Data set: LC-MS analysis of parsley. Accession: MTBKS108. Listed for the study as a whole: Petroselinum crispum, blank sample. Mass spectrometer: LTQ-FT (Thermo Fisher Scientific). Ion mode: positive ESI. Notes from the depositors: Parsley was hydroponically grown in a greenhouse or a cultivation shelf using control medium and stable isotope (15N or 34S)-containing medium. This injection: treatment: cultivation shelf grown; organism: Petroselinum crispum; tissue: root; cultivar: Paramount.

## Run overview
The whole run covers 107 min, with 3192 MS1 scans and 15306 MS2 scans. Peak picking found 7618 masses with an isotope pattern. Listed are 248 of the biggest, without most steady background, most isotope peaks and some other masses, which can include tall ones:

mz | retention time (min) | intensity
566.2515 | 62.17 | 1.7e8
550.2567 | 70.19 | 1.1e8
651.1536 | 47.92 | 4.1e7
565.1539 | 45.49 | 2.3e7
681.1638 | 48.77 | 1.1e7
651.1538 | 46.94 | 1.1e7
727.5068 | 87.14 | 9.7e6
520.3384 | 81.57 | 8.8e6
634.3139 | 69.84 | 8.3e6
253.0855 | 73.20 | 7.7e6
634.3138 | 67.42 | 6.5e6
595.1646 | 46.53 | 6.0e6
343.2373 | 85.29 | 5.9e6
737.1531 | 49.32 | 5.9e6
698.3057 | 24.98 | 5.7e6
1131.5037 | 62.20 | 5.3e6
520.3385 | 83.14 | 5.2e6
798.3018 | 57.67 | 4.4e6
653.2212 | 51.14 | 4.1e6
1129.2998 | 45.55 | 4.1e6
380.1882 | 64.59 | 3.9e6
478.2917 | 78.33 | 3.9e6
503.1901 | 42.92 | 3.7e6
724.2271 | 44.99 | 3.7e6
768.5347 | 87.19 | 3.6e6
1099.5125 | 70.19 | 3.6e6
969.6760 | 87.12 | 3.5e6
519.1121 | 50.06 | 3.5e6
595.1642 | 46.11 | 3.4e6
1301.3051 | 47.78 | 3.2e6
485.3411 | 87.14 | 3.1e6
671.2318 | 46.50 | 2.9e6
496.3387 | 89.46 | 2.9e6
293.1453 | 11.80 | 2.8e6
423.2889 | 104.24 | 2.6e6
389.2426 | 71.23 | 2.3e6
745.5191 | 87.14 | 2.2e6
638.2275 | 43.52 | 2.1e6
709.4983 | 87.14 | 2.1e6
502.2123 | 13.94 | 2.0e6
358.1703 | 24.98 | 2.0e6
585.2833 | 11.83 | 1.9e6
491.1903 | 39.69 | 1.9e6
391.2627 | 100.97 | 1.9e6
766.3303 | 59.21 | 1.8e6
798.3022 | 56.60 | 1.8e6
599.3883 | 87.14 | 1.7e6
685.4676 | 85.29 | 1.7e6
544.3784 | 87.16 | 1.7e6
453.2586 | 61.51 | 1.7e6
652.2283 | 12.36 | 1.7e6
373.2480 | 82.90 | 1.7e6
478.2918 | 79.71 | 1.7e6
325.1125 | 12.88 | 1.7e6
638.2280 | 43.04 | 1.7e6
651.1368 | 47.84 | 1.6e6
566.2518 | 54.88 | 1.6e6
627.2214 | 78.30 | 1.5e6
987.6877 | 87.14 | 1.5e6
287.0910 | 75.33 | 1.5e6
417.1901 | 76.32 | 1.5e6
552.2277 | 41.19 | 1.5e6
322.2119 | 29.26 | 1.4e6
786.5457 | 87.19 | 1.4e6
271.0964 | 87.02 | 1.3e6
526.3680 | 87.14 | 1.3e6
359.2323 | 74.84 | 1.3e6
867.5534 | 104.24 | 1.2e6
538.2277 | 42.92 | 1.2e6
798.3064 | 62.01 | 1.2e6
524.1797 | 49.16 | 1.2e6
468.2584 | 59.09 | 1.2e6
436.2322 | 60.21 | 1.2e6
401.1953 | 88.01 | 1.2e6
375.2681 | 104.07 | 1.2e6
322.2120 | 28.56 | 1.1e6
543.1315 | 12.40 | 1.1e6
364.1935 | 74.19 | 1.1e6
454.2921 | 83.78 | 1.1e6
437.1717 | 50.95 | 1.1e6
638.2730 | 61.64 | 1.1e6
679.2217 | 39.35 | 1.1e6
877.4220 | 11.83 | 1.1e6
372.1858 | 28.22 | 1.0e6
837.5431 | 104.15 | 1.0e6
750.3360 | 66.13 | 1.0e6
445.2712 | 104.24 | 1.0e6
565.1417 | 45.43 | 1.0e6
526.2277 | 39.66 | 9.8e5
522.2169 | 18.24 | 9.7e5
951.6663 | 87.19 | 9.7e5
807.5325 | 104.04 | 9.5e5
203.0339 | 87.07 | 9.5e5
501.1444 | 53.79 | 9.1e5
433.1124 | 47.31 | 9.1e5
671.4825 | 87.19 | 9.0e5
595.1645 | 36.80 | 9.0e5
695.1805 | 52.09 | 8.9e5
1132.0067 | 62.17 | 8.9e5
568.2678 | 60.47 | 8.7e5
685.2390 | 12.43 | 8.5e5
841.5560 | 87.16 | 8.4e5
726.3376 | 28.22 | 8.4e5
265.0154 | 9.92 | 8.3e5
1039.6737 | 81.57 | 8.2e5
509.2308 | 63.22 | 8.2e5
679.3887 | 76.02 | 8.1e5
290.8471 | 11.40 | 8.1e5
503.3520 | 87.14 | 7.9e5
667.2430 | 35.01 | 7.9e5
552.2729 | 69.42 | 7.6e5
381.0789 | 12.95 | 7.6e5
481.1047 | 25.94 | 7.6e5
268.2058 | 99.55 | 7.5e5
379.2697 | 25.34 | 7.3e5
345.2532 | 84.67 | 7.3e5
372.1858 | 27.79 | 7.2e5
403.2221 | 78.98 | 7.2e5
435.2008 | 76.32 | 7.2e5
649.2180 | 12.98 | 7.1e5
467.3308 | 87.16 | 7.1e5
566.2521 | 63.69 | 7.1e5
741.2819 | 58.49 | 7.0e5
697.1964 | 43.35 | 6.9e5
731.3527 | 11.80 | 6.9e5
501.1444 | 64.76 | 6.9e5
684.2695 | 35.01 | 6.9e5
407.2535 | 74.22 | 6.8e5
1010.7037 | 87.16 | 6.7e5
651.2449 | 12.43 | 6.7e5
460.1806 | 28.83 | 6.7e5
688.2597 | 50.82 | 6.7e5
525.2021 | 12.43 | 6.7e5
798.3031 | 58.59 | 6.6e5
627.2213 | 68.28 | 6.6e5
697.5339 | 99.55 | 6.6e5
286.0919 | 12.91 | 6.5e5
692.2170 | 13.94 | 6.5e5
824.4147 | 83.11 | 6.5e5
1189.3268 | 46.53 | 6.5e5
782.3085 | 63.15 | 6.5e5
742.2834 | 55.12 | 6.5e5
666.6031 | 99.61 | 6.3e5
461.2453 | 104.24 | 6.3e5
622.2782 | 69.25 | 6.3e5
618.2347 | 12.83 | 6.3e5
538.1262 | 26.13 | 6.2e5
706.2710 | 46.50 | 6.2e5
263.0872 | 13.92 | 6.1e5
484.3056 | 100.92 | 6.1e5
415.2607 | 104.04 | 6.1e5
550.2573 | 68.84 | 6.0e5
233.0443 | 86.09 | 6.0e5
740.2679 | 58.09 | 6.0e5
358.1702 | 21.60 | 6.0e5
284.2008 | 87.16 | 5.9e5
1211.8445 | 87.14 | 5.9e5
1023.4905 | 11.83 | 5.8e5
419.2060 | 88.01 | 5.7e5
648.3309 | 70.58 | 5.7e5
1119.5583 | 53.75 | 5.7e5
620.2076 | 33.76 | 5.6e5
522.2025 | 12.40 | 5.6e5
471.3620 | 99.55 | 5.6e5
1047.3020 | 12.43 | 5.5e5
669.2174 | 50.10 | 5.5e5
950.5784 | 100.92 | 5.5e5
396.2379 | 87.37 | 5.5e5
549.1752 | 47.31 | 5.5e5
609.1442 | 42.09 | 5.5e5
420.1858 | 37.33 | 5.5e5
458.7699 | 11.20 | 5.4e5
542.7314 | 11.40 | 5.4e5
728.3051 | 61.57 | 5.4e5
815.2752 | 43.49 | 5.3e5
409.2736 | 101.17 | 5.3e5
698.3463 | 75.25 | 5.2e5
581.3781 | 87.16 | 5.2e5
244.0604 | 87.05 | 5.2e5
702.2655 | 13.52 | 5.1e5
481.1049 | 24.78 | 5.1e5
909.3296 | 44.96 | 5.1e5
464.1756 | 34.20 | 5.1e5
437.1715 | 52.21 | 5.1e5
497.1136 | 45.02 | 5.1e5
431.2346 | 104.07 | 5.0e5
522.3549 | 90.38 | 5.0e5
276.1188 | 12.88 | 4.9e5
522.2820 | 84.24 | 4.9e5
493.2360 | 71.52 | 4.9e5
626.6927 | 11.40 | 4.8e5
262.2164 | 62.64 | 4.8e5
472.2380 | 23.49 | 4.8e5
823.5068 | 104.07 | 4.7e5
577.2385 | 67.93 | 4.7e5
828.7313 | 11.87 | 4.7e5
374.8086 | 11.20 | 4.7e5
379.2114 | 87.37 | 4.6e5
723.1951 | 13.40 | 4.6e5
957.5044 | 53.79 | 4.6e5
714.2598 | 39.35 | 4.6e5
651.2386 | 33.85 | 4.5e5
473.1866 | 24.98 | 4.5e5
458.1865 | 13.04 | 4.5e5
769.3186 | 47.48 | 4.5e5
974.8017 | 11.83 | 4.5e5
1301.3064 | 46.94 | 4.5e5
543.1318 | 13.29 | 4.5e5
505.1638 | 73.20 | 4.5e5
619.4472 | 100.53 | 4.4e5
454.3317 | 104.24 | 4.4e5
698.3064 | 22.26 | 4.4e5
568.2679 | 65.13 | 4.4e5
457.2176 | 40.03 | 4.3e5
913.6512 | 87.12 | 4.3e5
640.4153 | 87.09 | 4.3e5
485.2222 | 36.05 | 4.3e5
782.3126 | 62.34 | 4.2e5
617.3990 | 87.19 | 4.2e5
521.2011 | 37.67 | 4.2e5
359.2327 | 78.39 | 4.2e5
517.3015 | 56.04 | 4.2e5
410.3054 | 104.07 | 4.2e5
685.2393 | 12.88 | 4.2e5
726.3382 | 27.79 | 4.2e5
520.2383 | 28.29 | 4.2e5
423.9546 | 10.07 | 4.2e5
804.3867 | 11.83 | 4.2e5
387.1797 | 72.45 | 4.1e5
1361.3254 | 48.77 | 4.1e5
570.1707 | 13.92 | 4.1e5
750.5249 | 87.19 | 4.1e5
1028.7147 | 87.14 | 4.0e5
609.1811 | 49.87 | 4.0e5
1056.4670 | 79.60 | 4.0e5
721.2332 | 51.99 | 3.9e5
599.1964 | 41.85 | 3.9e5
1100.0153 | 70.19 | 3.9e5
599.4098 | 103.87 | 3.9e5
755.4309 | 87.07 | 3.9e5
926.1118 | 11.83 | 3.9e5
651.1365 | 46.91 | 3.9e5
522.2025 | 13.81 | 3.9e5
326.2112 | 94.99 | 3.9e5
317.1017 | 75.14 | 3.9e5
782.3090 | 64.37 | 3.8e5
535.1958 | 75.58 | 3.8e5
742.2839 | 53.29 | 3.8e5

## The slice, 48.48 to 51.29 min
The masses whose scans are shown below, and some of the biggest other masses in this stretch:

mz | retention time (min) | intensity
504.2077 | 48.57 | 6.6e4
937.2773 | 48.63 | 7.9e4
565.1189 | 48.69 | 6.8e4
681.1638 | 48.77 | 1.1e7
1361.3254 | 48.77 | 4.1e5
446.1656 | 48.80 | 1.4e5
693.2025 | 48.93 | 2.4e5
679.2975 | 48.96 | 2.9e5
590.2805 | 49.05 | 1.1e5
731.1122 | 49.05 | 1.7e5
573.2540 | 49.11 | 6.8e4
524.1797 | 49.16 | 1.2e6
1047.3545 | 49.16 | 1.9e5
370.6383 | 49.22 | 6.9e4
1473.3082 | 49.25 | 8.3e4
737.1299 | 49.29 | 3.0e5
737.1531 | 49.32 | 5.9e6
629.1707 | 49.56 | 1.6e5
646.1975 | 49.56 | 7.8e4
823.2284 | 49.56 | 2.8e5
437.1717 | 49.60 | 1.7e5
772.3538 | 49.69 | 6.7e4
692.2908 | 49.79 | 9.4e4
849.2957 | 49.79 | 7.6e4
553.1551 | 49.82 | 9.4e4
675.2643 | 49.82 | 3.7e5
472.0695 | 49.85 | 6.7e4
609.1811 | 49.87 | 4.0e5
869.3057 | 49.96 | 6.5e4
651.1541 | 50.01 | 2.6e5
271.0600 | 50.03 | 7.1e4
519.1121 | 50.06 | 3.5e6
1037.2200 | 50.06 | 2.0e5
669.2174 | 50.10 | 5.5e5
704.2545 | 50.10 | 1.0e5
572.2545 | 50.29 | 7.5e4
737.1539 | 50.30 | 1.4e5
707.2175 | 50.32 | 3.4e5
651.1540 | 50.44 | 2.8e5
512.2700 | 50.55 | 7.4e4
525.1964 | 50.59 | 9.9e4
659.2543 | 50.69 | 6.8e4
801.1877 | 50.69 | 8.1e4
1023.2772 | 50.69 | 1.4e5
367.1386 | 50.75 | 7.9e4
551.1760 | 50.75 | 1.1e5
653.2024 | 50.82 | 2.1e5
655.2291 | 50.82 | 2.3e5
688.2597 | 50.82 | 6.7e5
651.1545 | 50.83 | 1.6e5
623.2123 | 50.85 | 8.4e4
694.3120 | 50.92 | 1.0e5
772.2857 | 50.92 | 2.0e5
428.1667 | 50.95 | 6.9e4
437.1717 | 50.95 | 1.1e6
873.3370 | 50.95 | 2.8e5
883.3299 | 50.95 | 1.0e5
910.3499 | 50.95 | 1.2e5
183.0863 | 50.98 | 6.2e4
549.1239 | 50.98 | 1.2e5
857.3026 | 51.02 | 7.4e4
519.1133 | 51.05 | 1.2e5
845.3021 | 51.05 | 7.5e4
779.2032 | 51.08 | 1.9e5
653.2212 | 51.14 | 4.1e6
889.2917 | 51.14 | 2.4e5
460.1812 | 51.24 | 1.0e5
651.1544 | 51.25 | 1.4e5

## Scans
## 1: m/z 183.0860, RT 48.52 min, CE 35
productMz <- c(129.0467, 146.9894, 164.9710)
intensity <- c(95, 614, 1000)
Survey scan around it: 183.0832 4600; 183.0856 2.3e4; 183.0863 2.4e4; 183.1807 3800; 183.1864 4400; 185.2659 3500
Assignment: Ion formula probably C6H15O6+. Some main peaks are unassigned, so the spectrum may be mixed. The spectrum may be mixed.

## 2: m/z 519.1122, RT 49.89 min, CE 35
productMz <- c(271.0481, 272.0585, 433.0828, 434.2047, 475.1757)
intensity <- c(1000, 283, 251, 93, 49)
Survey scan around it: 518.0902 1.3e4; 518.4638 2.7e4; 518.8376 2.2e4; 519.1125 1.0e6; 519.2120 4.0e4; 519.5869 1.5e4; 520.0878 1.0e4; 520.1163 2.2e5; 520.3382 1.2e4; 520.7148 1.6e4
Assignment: Formula candidates: C18H24N4O12P+, score 0.11. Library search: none.

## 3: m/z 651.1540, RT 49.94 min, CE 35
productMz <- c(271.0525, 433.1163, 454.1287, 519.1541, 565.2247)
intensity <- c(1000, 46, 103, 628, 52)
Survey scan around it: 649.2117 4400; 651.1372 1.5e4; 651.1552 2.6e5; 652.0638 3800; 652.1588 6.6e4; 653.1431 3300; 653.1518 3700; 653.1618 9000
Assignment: Composition C29H31O17+; not identified further. A better scan would help confirm this.

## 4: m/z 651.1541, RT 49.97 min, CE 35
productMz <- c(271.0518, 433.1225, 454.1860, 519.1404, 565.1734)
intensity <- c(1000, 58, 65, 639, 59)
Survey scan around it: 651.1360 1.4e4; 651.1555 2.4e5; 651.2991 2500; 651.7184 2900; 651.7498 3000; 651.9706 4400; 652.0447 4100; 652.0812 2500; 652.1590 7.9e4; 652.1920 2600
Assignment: Composition C29H31O17+; not identified further. A better scan would help confirm this.

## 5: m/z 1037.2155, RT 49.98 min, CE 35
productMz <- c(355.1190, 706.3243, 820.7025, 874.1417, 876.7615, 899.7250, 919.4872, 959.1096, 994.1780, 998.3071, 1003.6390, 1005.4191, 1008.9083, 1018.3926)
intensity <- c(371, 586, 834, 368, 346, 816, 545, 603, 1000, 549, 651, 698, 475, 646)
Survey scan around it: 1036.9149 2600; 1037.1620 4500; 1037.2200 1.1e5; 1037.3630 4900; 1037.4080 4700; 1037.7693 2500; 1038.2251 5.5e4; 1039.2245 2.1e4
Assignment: Ion formula probably C48H45O26+. A better scan would help confirm this. Some main peaks are unassigned, so the spectrum may be mixed.

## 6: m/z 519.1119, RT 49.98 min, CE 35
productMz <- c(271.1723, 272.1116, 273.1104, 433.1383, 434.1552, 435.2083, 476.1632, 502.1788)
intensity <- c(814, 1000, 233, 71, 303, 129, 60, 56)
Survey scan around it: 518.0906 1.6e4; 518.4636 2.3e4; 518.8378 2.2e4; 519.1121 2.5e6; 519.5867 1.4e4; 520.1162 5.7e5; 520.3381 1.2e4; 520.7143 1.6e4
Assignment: Ion formula probably C24H23O13+. A better scan would help confirm this. Some main peaks are unassigned, so the spectrum may be mixed.

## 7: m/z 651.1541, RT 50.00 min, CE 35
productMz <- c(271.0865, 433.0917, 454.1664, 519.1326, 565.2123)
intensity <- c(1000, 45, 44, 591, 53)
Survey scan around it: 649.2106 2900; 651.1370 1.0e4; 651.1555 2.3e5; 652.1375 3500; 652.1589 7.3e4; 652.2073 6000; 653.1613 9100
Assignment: Composition C29H31O17+; not identified further. A better scan would help confirm this. Some main peaks are unassigned, so the spectrum may be mixed.

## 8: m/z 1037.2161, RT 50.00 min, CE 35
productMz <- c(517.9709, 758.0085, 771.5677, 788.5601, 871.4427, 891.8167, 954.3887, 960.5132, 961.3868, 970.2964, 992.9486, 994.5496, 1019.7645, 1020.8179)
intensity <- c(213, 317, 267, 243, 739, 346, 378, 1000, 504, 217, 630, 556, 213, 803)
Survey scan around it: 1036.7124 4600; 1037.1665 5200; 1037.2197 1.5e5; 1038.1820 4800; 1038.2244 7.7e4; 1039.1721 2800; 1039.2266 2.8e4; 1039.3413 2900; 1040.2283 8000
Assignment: Ion formula probably C48H45O26+. A better scan would help confirm this. Some main peaks are unassigned, so the spectrum may be mixed.

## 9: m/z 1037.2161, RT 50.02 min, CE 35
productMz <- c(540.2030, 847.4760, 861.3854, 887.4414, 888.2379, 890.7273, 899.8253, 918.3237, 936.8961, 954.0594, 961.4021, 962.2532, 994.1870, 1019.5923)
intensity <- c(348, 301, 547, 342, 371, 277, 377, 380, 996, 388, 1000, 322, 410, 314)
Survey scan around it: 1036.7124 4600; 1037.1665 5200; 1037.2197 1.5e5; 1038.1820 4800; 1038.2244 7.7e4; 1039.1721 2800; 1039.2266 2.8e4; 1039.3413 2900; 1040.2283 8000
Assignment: Ion formula probably C48H45O26+. A better scan would help confirm this. Some main peaks are unassigned, so the spectrum may be mixed.

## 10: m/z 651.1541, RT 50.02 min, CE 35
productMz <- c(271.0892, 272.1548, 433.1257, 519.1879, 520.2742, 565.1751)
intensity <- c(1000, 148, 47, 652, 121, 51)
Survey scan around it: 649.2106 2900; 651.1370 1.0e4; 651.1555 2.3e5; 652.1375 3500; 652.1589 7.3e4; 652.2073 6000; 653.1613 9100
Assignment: Composition C29H31O17+; not identified further. A better scan would help confirm this. Some main peaks are unassigned, so the spectrum may be mixed.

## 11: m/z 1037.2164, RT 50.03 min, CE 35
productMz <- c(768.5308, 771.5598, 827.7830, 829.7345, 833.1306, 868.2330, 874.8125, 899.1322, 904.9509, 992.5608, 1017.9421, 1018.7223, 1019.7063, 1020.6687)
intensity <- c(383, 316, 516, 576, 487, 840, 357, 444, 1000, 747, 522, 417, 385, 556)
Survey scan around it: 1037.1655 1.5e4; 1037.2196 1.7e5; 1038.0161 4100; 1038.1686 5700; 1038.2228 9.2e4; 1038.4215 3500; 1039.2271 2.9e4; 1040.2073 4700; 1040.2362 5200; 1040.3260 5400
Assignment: Ion formula probably C48H45O26+. A better scan would help confirm this. Some main peaks are unassigned, so the spectrum may be mixed.

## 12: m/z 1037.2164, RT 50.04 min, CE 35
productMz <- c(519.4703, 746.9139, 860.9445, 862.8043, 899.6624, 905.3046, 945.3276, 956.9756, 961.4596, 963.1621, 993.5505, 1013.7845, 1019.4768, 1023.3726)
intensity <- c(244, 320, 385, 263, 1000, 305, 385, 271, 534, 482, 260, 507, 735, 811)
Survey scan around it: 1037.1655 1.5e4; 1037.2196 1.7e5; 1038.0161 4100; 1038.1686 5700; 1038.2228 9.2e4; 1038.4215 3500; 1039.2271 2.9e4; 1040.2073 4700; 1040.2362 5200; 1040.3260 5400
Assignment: Ion formula probably C48H45O26+. A better scan would help confirm this. Some main peaks are unassigned, so the spectrum may be mixed.

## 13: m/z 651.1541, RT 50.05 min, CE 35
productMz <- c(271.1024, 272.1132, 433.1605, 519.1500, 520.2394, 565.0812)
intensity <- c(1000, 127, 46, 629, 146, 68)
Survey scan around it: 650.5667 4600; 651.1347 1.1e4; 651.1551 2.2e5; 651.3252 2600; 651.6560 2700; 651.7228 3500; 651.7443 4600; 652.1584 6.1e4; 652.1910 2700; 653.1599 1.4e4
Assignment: Composition C29H31O17+; not identified further. A better scan would help confirm this. Confidence 0.98.
Annotated peaks: 271.1024: C9H19O9+; 519.1500: C25H27O12+; 565.0812: C24H21O16+

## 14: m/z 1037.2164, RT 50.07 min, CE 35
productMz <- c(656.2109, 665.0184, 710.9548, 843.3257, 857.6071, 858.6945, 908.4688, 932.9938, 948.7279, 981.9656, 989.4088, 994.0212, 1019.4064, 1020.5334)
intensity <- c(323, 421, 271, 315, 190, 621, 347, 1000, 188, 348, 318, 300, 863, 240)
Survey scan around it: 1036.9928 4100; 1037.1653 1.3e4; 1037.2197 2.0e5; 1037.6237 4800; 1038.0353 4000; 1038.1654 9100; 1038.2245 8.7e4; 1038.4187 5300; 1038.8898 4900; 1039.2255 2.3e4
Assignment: Ion formula probably C48H45O26+. A better scan would help confirm this. Some main peaks are unassigned, so the spectrum may be mixed.

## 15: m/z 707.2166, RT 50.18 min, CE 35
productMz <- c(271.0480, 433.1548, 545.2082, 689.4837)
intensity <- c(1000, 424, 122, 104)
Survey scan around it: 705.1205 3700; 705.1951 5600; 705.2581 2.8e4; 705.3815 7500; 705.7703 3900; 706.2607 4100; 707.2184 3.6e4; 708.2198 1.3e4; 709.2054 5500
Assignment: Ion formula probably C33H39O17+. A better scan would help confirm this. Some main peaks are unassigned, so the spectrum may be mixed.

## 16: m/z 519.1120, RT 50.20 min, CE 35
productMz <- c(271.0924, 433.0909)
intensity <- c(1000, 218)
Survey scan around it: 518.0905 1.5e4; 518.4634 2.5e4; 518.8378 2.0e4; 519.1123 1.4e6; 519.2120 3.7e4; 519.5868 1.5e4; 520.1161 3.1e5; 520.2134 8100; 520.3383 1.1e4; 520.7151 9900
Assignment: Ion formula probably C24H23O13+. A better scan would help confirm this. Some main peaks are unassigned, so the spectrum may be mixed.

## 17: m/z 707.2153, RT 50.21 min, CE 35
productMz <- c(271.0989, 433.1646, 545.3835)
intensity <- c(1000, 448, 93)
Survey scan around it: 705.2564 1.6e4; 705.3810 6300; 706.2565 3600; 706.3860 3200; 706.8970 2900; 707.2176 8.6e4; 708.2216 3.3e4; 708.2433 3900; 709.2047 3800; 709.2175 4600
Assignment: Ion formula probably C33H39O17+. A better scan would help confirm this.

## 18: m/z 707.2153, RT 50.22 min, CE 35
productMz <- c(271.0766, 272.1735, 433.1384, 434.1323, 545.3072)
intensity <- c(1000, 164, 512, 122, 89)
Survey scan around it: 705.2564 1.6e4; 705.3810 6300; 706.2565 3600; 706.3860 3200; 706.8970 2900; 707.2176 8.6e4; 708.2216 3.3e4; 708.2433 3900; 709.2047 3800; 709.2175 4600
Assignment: Ion formula probably C33H39O17+. A better scan would help confirm this. Confidence 0.83.
Annotated peaks: 271.0766: C19H11O2+

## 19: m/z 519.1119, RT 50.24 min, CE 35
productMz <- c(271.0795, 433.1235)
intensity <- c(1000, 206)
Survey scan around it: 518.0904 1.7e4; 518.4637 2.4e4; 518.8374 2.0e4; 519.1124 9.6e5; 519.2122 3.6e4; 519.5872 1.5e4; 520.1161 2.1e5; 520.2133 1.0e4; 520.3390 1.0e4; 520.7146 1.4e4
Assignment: Ion formula probably C24H23O13+. A better scan would help confirm this.

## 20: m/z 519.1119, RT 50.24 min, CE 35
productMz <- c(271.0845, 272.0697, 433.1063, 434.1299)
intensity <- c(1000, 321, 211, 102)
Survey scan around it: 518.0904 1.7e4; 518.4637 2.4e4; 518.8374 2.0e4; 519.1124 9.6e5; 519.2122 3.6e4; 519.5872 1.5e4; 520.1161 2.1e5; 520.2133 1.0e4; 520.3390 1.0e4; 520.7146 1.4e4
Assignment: Ion formula probably C24H23O13+. A better scan would help confirm this. Some main peaks are unassigned, so the spectrum may be mixed.

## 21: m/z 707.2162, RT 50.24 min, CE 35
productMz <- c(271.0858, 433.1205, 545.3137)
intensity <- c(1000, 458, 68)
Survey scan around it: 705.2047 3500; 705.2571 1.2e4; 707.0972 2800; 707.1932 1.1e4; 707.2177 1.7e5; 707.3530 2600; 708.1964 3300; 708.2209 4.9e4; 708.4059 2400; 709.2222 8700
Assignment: Ion formula probably C33H39O17+. A better scan would help confirm this. Some main peaks are unassigned, so the spectrum may be mixed.

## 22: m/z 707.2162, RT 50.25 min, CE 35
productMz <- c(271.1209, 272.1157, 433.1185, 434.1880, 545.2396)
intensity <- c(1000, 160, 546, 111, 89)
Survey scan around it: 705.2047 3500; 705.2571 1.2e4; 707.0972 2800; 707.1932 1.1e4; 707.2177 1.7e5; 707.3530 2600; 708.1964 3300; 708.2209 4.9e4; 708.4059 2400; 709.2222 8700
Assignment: Ion formula probably C33H39O17+. A better scan would help confirm this. Some main peaks are unassigned, so the spectrum may be mixed.

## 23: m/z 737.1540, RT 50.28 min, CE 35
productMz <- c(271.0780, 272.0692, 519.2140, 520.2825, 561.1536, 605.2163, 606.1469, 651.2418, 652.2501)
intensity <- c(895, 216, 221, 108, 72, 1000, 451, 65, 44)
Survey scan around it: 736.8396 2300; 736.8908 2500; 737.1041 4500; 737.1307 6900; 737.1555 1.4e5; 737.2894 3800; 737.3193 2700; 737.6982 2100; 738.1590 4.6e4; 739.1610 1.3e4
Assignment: Formula candidates: C35H39BrNaO11+, score 0.08. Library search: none.

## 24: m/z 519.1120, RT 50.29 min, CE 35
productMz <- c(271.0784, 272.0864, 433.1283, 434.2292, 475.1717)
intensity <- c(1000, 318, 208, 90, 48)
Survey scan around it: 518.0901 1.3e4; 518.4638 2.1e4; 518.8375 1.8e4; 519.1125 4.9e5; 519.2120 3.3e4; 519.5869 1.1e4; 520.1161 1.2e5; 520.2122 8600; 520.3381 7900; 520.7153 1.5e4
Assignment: Ion formula probably C24H23O13+. A better scan would help confirm this. Some main peaks are unassigned, so the spectrum may be mixed.

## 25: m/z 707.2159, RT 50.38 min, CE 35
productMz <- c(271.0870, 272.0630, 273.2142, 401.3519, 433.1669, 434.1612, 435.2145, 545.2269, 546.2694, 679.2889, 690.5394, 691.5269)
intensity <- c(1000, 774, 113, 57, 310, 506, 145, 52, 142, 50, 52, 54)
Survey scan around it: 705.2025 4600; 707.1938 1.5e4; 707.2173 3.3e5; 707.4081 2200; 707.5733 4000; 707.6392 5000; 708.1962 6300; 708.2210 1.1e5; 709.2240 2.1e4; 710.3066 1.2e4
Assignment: Ion formula probably C33H39O17+. A better scan would help confirm this.

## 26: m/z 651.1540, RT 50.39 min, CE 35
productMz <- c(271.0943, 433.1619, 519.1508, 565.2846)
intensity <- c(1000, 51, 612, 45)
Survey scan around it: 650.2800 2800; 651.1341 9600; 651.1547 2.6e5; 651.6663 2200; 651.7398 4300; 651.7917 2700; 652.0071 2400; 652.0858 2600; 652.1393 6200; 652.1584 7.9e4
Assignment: Formula candidates: C33H33O10P2+, score 0.16. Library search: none.

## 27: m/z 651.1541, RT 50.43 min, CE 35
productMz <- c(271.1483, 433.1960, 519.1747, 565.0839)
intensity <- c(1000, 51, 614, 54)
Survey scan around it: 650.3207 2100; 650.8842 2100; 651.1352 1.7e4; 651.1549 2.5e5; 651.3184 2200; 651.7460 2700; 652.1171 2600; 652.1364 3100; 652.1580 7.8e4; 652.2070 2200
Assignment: Formula candidates: C23H32N4O16P+, score 0.10. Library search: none.

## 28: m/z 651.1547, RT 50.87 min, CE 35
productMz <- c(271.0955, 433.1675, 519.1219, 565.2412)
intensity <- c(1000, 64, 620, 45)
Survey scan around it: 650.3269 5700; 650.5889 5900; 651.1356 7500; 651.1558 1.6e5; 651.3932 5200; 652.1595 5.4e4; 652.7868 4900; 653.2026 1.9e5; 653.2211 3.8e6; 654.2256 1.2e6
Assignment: Composition C29H31O17+; not identified further. A better scan would help confirm this. Confidence 0.98.
Annotated peaks: 271.0955: C16H15O4+

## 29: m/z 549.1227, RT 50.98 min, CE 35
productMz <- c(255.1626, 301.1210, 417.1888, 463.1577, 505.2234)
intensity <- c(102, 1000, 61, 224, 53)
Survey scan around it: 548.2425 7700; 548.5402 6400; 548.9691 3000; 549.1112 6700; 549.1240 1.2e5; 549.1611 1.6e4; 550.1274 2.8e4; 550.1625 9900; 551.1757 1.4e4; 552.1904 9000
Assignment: Ion formula probably C25H25O14+. A better scan would help confirm this. Confidence 0.85.
Annotated peaks: 301.1210: C21H17O2+
Chance of each structure: Peonidin 3-(6''-malonyl-glucoside), COc1cc(-c2[o+]c3cc(O)cc(O)c3cc2OC2OC(COC(=O)CC(=O)O)C(O)C(O)C2O)ccc1O as [M]+: 0.12; Luteolin 4'-methyl ether 7-(6''-malonylglucoside), COc1ccc(-c2cc(=O)c3c(O)cc(OC4OC(COC(=O)CC(=O)O)C(O)C(O)C4O)cc3o2)cc1O as [M+H]+: 0.04; Chrysoeriol 7-O-(6''-malonyl-glucoside), COc1cc(-c2cc(=O)c3c(O)cc(OC4OC(COC(=O)CC(=O)O)C(O)C(O)C4O)cc3o2)ccc1O as [M+H]+: 0.04; COc1c(OC2OC(COC(=O)CC(=O)O)C(O)C(O)C2O)cc2occ(-c3ccc(O)cc3)c(=O)c2c1O as [M+H]+: 0.03; not listed: 0.77

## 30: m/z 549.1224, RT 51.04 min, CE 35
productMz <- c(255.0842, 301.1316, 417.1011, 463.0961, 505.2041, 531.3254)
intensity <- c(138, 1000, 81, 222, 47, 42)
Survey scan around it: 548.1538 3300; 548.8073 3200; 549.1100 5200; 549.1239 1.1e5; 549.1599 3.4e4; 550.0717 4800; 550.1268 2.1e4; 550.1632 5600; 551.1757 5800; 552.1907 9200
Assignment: Ion formula probably C25H25O14+. A better scan would help confirm this. Some main peaks are unassigned, so the spectrum may be mixed.

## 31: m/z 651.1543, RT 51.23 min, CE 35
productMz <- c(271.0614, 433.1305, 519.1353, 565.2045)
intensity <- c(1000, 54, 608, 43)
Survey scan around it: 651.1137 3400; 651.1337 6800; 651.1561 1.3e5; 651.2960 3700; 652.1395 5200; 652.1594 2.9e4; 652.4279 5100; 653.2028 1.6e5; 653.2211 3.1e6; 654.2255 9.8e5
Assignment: Composition C29H31O17+; not identified further. A better scan would help confirm this.

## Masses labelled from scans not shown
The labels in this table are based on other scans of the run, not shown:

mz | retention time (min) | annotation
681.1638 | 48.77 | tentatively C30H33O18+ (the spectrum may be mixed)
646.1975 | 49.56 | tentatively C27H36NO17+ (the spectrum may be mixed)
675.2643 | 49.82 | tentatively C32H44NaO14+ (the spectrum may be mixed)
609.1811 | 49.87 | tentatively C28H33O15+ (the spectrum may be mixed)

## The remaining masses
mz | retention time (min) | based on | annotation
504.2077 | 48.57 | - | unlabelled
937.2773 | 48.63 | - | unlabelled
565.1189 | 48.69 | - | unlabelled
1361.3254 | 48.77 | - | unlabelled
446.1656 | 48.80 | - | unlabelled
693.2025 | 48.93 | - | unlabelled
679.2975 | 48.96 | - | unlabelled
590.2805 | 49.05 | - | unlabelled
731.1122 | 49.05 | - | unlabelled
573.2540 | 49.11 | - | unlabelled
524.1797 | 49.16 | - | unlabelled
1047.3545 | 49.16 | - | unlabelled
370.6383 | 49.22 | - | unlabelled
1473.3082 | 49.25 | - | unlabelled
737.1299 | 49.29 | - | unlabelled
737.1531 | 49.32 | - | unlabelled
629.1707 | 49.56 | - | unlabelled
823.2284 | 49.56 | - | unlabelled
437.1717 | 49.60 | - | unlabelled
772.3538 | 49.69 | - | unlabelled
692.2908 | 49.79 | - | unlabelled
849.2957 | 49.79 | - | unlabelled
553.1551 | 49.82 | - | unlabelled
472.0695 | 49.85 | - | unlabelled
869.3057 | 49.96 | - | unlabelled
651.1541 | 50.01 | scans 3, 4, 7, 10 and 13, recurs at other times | probably C29H31O17+ (perhaps background, or a peak's tail)
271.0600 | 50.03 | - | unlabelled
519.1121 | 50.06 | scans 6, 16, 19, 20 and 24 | tentatively C24H23O13+ (the spectrum may be mixed)
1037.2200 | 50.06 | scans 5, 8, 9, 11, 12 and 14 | tentatively C48H45O26+ (the spectrum may be mixed)
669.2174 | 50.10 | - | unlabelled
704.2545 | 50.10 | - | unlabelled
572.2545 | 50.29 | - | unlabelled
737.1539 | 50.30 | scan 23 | unlabelled
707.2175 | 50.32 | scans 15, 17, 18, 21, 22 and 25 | tentatively C33H39O17+ (the spectrum may be mixed)
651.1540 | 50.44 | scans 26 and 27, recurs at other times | unlabelled (perhaps background, or a peak's tail)
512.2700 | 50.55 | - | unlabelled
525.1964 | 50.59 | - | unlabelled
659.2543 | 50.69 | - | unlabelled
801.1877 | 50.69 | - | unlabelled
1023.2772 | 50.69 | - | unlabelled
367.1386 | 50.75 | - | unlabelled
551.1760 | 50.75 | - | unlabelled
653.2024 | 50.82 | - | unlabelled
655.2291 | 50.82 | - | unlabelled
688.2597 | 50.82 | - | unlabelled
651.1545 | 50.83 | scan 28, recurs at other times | probably C29H31O17+ (perhaps background, or a peak's tail)
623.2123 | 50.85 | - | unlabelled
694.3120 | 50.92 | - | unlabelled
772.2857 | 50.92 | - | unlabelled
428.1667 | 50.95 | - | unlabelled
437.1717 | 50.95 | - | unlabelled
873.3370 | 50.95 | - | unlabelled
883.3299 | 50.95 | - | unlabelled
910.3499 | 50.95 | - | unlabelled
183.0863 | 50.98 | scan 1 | tentatively C6H15O6+ (the spectrum may be mixed)
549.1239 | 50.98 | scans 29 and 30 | tentatively C25H25O14+
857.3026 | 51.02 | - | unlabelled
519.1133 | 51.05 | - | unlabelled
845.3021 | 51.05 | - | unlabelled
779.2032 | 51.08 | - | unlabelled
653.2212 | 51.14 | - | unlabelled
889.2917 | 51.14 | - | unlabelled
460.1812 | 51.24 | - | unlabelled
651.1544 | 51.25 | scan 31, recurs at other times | probably C29H31O17+ (perhaps background, or a peak's tail)